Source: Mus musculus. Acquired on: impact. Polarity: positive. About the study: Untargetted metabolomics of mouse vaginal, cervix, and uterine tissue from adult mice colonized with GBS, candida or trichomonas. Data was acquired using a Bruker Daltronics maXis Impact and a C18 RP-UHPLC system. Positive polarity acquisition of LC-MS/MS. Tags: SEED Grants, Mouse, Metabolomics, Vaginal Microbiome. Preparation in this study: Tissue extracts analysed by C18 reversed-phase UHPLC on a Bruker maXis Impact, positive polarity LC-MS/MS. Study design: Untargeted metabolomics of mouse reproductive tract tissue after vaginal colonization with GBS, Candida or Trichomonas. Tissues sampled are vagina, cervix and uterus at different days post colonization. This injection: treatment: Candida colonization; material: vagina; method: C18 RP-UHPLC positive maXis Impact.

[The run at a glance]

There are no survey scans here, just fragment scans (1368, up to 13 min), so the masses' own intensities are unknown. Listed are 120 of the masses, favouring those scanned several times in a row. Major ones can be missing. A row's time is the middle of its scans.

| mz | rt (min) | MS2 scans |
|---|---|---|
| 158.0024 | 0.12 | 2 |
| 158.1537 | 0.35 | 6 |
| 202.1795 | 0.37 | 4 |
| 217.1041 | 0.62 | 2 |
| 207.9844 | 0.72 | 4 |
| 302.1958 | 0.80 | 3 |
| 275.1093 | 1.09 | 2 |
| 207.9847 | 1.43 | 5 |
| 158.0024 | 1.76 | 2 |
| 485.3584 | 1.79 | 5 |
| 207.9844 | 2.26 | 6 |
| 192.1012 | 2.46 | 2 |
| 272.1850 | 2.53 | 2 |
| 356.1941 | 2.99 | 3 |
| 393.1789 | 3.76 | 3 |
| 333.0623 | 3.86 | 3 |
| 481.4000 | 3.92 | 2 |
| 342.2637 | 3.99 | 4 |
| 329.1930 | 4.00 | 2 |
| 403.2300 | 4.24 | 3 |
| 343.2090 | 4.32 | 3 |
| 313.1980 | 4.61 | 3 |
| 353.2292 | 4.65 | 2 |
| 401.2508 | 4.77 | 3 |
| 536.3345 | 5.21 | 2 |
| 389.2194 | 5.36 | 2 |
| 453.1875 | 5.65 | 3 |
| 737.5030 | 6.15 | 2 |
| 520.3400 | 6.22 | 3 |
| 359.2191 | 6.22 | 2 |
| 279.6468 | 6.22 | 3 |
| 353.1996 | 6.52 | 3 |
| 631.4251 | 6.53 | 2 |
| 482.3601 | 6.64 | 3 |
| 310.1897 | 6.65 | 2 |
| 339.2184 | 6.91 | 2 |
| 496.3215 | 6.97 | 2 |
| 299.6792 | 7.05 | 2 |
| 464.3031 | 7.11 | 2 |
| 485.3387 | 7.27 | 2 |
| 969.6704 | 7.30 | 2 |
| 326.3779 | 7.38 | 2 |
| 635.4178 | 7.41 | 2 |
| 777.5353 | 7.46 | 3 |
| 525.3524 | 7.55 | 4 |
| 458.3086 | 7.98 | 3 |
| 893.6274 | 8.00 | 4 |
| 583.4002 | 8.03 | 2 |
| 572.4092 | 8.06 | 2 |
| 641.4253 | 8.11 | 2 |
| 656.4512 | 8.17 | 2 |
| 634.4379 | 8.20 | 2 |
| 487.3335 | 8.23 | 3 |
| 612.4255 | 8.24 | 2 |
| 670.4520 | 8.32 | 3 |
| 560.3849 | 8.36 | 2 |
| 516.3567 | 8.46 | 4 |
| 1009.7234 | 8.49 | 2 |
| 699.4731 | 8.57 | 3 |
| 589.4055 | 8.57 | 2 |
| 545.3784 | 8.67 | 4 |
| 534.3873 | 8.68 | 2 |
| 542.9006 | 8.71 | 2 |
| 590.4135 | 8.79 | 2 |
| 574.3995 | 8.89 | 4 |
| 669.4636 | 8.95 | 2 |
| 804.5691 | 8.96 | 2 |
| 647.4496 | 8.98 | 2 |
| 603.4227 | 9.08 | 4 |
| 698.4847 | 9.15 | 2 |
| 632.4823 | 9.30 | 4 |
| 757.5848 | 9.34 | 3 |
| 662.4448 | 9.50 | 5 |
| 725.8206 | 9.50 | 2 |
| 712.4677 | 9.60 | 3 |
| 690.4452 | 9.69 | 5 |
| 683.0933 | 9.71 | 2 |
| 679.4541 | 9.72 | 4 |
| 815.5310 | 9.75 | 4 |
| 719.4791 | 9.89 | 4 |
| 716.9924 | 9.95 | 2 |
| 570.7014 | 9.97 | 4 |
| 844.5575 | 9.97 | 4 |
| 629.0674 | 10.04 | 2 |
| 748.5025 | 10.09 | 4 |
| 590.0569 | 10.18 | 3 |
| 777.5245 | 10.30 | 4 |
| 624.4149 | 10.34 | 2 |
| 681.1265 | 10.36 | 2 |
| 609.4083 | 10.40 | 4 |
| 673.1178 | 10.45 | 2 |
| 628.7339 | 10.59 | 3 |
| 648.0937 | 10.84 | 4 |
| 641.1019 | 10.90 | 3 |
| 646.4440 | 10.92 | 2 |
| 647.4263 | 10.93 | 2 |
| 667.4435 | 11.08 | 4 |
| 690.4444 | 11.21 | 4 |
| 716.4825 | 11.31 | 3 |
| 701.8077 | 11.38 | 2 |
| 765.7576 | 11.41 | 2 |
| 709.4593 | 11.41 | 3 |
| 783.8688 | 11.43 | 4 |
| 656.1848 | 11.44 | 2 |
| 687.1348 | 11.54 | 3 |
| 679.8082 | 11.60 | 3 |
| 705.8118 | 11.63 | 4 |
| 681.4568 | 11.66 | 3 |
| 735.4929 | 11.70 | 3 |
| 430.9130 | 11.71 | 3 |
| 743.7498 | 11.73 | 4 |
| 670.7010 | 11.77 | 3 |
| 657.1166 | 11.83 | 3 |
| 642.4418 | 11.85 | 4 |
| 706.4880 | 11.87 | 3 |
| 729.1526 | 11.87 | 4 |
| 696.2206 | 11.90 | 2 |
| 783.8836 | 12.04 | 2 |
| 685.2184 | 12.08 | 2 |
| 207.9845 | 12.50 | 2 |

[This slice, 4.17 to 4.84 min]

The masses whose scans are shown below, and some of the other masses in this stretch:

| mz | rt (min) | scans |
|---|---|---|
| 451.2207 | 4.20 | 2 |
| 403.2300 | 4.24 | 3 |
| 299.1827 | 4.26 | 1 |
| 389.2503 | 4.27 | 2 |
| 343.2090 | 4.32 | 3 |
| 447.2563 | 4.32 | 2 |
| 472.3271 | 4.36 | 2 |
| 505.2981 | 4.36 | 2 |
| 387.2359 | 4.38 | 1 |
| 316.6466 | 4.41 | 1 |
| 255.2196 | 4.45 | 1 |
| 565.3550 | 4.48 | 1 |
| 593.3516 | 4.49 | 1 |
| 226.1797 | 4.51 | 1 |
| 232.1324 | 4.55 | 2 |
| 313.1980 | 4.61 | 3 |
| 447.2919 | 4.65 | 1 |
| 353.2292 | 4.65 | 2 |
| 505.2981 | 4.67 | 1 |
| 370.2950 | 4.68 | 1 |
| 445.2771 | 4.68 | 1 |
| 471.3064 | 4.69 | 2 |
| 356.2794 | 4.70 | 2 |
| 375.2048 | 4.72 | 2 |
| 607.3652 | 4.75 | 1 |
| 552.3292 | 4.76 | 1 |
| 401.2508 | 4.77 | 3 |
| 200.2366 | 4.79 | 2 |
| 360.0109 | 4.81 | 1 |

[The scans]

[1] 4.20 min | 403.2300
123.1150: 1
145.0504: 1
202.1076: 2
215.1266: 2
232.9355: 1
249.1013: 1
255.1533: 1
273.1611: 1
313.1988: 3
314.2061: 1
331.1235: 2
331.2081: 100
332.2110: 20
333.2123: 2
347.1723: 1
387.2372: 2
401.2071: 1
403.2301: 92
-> Ion C18H36NaO8+, likely [M+Na]+ of C18H36O8; structure open. Estimated probability 0.95.
Chance of each structure for C18H36O8 [M+Na]+:
CCC(C)COCCOCCOCCOCCOCCOCCC(=O)O, p=0.24
CC(O)COC(C)COC(C)COC(C)COC(C)COCCC(=O)O, p=0.23
CCCCCOCCOCCOCCOCCOCCOCCC(=O)O, p=0.04
none of these, p=0.49
Peak assignments:
m/z 403.2301 C18H36NaO8+ (precursor)
m/z 331.2081 C15H32NaO6+ loss of C3H4O2

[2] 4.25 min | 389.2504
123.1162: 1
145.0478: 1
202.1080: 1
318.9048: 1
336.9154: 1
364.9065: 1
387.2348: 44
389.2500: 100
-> Ranked ion formulas (unconfirmed): C18H38NaO7+, score 0.17.

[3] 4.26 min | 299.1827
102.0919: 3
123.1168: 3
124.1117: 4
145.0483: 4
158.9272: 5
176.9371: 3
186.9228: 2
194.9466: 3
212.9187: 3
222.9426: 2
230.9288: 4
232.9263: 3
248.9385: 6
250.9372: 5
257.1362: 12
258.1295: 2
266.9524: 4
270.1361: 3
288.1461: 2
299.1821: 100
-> Mass differences fit C3H6 to 257.1362. Low-mass fragments fit 124.1117 C8H14N+, 123.1168 C9H15+.

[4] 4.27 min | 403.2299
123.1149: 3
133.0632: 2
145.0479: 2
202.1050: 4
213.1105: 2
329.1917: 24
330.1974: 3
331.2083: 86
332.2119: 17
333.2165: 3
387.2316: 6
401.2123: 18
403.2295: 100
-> Ion C18H36NaO8+, likely [M+Na]+ of C18H36O8; structure open. Estimated probability 0.82.
Chance of each structure for C18H36O8 [M+Na]+:
CCC(C)COCCOCCOCCOCCOCCOCCC(=O)O, p=0.40
CCCCCOCCOCCOCCOCCOCCOCCC(=O)O, p=0.14
CC(O)COC(C)COC(C)COC(C)COC(C)COCCC(=O)O, p=0.07
none of these, p=0.39
Peak assignments:
m/z 403.2295 C18H36NaO8+ (precursor)
m/z 331.2083 C15H32NaO6+ loss of C3H4O2
m/z 329.1917 C15H30NaO6+ loss of C3H6O2

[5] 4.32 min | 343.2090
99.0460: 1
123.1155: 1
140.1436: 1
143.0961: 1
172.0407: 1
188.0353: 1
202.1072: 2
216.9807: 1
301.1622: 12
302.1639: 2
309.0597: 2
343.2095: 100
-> Mass differences fit C3H6 to 301.1622. Low-mass fragments fit 140.1436 C9H18N+.

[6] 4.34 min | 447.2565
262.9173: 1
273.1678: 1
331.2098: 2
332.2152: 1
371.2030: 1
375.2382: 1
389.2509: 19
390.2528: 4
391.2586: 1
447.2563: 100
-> Ion C20H40NaO9+, likely [M+Na]+ of C20H40O9; structure open. Estimated probability 0.99. Class: Carboxylic acids and derivatives.
Chance of each structure for C20H40O9 [M+Na]+:
CC(O)COC(C)COC(C)COC(C)COC(C)COC(C)COCC(=O)O (in silico), p=0.13
CC(CO)OCC(C)OCC(C)OCC(C)OCC(C)OCC(C)OCC(=O)O (in silico), p=0.05
O=C(O)COCCCOCCCOCCCOCCCOCCCOCCCO (in silico), p=0.03
none of these, p=0.79
Peak assignments:
m/z 447.2563 C20H40NaO9+ (precursor)
m/z 371.2030 C17H32NaO7+ loss of C3H8O2

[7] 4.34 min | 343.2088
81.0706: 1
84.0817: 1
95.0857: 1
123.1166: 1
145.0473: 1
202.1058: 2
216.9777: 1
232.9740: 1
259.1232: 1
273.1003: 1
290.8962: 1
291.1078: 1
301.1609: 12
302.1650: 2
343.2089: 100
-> Mass differences fit C3H6 to 301.1609. Low-mass fragments fit 123.1166 C9H15+, 95.0857 C7H11+, 84.0817 C5H10N+, 81.0706 C6H9+.

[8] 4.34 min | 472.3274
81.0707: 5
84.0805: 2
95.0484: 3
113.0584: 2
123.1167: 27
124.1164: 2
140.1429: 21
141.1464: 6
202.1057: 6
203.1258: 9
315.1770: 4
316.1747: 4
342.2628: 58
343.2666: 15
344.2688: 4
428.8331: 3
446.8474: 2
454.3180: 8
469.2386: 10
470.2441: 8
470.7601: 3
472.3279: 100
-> Mass differences fit H2O to 454.3180. Low-mass fragments fit 140.1429 C9H18N+, 123.1167 C9H15+, 81.0707 C6H9+.

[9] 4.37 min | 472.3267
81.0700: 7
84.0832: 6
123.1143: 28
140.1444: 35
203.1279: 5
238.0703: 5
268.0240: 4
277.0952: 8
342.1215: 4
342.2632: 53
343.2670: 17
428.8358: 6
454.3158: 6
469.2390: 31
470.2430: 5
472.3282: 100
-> Mass differences fit H2O to 454.3158. Low-mass fragments fit 140.1444 C9H18N+, 81.0700 C6H9+.

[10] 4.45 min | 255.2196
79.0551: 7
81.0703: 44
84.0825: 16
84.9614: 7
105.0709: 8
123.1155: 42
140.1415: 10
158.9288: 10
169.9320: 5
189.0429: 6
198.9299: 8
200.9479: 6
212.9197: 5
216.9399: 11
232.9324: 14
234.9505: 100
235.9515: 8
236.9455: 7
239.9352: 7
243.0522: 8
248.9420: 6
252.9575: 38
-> No annotation.

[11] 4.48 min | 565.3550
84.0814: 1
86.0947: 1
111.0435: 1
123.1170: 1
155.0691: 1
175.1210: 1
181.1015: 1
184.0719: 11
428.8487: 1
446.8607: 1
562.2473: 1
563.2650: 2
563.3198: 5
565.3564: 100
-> Low-mass fragments fit 123.1170 C9H15+, 84.0814 C5H10N+.

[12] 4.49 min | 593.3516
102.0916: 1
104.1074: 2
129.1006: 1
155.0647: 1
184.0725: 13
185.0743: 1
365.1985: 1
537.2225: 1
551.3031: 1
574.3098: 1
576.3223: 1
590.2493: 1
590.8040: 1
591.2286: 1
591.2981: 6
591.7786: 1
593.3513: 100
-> Mass differences fit C3H6 to 551.3031. Low-mass fragments fit 104.1074 C5H14NO+.

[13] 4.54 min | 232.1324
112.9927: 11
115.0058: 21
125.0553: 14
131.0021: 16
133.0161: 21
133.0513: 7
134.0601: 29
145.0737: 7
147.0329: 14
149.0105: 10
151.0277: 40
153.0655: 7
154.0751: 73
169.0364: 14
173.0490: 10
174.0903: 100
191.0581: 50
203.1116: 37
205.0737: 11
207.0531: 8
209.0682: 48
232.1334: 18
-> Ion formula probably C14H18NO2+. Much of the strong signal is not assigned to this ion.

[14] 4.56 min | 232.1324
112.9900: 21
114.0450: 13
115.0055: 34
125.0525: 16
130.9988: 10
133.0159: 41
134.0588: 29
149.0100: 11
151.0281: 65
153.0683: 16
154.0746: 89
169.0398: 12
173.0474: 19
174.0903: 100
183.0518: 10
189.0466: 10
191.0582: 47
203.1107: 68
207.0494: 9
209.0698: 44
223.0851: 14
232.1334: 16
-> Ion formula probably C14H18NO2+. Much of the strong signal is not assigned to this ion.

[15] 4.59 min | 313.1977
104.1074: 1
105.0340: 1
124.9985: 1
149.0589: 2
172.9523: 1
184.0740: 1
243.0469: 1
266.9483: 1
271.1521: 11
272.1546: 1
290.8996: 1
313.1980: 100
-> Mass differences fit C3H6 to 271.1521. Low-mass fragments fit 104.1074 C5H14NO+.

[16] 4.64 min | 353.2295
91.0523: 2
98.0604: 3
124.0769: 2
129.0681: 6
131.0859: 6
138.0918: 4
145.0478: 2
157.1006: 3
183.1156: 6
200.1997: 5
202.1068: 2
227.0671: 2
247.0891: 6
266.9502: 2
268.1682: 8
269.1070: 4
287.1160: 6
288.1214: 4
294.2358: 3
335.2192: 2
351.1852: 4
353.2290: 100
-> Mass differences fit H2O to 335.2192. Low-mass fragments fit 131.0859 C10H11+, 124.0769 C7H10NO+.

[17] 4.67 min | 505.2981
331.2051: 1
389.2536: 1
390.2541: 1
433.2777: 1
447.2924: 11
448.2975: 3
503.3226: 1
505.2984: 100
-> Ion C23H46NaO10+, likely [M+Na]+ of C23H46O10; structure open. Estimated probability 0.94.
Chance of each structure for C23H46O10 [M+Na]+:
CC(O)COC(C)COC(C)COC(C)COC(C)COC(C)COC(C)COCC(=O)O (in silico), p=0.12
CC(CO)OCC(C)OCC(C)OCC(C)OCC(C)OCC(C)OCC(C)OCC(=O)O (in silico), p=0.07
none of these, p=0.81

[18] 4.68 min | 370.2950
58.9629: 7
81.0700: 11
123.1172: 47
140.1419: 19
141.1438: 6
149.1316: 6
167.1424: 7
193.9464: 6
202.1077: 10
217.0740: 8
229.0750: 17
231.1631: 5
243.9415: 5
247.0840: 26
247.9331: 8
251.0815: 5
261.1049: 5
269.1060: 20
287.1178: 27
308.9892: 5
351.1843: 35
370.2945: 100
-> Ion formula probably C21H40NO4+.

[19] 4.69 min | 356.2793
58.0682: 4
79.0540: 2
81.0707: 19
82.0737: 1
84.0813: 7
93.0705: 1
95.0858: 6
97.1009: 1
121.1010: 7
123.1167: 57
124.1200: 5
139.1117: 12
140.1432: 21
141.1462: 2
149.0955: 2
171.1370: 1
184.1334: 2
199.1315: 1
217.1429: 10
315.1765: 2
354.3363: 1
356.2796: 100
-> Ion C20H38NO4+, likely [M+H]+ of C20H37NO4; structure open. Estimated probability 0.97.
Chance of each structure for C20H37NO4 [M+H]+:
COC(=O)CCCCCCCCC(=O)OC1CC(C)(C)NC(C)(C)C1 (in silico), p=0.20
none of these, p=0.80
Peak assignments:
m/z 356.2796 C20H38NO4+ (precursor)
m/z 217.1429 C11H21O4+
m/z 140.1432 C9H18N+
m/z 139.1117 C9H15O+
m/z 123.1167 C9H15+
m/z 121.1010 C9H13+
m/z 95.0858 C7H11+
m/z 84.0813 C5H10N+
m/z 81.0707 C6H9+

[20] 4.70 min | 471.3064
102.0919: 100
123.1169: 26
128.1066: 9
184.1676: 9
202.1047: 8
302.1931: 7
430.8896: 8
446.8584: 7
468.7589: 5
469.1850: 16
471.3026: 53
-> Ion formula probably C24H43N2O7+. A better scan would help confirm this. Estimated probability 0.68.
Peak assignments:
m/z 471.3026 C24H43N2O7+ (precursor)
m/z 128.1066 C7H14NO+
m/z 123.1169 C9H15+
m/z 102.0919 C5H12NO+

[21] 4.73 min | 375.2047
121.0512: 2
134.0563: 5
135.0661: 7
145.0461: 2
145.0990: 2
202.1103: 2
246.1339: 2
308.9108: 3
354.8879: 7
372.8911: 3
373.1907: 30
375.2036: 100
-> Ion formula probably C24H27N2O2+. A better scan would help confirm this.

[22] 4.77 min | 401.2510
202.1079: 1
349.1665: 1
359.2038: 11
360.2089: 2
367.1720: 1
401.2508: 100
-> Mass differences fit C3H6 to 359.2038. Ranked ion formulas (unconfirmed): C25H37O2S+, score 0.09.

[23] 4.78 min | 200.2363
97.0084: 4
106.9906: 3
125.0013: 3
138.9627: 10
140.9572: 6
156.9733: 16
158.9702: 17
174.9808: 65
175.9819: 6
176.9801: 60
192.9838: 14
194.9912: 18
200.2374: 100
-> Ion formula probably C13H30N+. Much of the strong signal is not assigned to this ion.

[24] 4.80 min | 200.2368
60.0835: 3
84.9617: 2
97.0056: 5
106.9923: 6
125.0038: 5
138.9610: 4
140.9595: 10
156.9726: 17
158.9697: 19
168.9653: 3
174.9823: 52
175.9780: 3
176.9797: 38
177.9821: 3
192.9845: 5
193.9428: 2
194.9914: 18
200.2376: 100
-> Ion formula probably C13H30N+. Much of the strong signal is not assigned to this ion.

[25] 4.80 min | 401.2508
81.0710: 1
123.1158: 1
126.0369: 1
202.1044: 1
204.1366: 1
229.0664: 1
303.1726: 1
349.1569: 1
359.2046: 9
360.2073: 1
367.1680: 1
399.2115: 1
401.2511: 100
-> Mass differences fit C3H6 to 359.2046. Low-mass fragments fit 81.0710 C6H9+.

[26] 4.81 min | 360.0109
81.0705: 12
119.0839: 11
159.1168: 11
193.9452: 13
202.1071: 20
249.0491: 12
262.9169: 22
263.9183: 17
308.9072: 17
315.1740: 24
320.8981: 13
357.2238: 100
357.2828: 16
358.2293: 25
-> Low-mass fragments fit 159.1168 C12H15+, 81.0705 C6H9+.

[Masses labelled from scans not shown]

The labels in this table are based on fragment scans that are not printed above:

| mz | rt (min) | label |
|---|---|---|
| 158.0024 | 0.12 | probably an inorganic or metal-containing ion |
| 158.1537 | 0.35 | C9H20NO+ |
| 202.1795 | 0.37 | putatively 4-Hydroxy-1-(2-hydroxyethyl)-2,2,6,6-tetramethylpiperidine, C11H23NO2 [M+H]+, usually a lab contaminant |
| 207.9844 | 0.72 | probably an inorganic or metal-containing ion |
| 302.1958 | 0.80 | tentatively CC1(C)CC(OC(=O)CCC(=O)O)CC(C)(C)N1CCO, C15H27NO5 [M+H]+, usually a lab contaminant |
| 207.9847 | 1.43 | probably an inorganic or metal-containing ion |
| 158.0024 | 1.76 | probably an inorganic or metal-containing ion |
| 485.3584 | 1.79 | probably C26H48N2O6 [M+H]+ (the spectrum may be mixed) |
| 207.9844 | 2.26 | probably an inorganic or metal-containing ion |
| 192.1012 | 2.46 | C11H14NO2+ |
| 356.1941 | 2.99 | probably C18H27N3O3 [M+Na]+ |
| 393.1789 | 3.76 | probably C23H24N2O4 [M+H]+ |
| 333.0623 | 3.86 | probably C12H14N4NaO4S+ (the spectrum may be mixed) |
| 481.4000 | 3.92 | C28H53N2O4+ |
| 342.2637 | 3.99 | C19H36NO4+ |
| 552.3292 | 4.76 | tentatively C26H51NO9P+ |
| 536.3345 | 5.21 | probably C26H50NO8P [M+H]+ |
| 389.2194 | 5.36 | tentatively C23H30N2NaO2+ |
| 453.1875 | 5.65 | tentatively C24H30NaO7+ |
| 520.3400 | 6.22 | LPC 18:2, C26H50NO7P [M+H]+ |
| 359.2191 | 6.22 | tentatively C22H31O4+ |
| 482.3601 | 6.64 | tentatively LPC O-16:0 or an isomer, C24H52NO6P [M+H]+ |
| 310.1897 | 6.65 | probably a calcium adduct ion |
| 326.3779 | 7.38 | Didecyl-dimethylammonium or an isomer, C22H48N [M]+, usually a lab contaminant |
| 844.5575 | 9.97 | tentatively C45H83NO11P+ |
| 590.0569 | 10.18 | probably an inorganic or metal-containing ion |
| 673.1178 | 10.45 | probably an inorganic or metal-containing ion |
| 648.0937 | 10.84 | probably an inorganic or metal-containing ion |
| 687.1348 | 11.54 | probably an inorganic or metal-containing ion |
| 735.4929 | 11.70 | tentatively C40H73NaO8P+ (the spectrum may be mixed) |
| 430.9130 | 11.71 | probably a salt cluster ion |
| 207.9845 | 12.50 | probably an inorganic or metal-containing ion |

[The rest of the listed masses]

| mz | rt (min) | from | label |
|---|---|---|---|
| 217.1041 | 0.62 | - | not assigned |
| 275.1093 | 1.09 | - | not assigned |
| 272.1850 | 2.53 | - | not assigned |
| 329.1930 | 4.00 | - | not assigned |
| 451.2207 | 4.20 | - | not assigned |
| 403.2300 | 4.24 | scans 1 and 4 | probably C18H36O8 [M+Na]+ |
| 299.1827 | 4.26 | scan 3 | not assigned |
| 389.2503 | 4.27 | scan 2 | not assigned |
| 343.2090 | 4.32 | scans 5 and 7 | not assigned |
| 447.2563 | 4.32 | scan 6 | probably C20H40O9 [M+Na]+ |
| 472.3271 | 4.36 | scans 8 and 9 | not assigned |
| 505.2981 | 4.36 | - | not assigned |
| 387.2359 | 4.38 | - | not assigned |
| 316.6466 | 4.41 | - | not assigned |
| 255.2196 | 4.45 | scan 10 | not assigned |
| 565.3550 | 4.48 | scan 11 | not assigned |
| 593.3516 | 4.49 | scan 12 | not assigned |
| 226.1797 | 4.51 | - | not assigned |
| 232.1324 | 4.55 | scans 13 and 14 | tentatively C14H18NO2+ (the spectrum may be mixed) |
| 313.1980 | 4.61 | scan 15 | not assigned |
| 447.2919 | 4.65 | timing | probably [M+H-2H2O]+ of the molecule that gives 505.2981 (C23H46O10) |
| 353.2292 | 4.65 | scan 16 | not assigned |
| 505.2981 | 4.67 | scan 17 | probably C23H46O10 [M+Na]+ |
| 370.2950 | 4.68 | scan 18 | tentatively C21H40NO4+ |
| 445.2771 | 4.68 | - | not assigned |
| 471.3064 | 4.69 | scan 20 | tentatively C24H43N2O7+ |
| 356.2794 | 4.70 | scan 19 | probably C20H37NO4 [M+H]+ |
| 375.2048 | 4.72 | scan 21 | tentatively C24H27N2O2+ |
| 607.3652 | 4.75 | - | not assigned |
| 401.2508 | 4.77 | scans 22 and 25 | not assigned |
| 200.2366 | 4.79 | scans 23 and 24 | tentatively C13H30N+ (the spectrum may be mixed) |
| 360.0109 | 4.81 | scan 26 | not assigned |
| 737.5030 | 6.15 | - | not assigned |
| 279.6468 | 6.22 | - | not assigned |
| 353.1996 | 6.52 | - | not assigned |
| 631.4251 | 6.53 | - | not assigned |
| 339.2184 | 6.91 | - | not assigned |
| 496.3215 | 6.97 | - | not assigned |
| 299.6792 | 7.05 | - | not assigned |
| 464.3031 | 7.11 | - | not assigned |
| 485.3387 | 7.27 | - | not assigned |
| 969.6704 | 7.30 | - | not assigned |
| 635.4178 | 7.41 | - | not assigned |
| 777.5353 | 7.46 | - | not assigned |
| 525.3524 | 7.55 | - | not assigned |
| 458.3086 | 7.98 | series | likely a PEG-type polymer or detergent, in a series 44.026 Da apart in neutral mass |
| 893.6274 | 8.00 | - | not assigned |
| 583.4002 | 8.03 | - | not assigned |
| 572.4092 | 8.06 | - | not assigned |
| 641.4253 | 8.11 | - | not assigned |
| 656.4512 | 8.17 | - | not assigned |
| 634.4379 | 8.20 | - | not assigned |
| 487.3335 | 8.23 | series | likely a PEG-type polymer or detergent, in a series 44.026 Da apart in neutral mass |
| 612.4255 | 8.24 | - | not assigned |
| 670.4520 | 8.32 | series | likely a PEG-type polymer or detergent, in a series 44.026 Da apart in neutral mass |
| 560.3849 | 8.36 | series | likely a PEG-type polymer or detergent, in a series 44.026 Da apart in neutral mass |
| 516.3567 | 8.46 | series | likely a PEG-type polymer or detergent, in a series 44.026 Da apart in neutral mass |
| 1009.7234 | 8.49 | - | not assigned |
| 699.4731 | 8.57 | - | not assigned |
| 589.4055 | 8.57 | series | likely a PEG-type polymer or detergent, in a series 44.026 Da apart in neutral mass |
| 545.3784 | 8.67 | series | likely a PEG-type polymer or detergent, in a series 44.026 Da apart in neutral mass |
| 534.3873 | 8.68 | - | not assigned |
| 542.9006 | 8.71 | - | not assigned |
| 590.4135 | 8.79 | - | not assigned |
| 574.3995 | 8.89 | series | likely a PEG-type polymer or detergent, in a series 44.026 Da apart in neutral mass |
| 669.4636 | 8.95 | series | likely a PEG-type polymer or detergent, in a series 44.026 Da apart in neutral mass |
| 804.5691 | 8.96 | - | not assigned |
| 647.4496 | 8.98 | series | likely a PEG-type polymer or detergent, in a series 44.026 Da apart in neutral mass |
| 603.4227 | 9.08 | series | likely a PEG-type polymer or detergent, in a series 44.026 Da apart in neutral mass |
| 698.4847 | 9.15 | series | likely a PEG-type polymer or detergent, in a series 44.026 Da apart in neutral mass |
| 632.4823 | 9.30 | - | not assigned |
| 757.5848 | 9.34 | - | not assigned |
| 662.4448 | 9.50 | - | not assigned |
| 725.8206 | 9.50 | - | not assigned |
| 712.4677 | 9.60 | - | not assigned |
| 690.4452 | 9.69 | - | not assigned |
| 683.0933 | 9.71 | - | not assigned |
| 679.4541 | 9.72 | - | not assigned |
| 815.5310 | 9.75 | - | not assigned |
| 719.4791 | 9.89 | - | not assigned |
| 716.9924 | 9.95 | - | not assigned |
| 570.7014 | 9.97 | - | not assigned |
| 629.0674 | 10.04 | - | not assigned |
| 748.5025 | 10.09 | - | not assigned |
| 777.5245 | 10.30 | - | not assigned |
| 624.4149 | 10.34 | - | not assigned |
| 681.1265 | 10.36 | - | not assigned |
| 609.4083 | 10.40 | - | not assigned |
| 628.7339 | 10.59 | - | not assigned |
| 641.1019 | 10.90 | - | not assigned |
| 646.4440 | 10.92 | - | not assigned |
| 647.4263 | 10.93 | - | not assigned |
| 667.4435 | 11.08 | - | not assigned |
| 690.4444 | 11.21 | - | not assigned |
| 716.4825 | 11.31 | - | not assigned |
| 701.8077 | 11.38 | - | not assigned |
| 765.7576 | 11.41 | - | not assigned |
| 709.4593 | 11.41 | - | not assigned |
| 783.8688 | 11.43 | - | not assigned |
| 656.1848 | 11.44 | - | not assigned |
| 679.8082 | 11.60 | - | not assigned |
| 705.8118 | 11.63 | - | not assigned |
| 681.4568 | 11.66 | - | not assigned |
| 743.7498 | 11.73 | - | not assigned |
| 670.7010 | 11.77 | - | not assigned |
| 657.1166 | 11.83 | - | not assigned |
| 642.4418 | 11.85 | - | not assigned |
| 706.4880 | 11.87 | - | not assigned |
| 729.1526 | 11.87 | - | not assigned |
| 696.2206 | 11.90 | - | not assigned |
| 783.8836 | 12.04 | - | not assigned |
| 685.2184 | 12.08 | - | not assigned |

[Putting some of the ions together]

- At 4.67 min, 2 masses probably come from one molecule, C23H46O10: 505.2981 [M+Na]+ and 447.2919 [M+H-2H2O]+.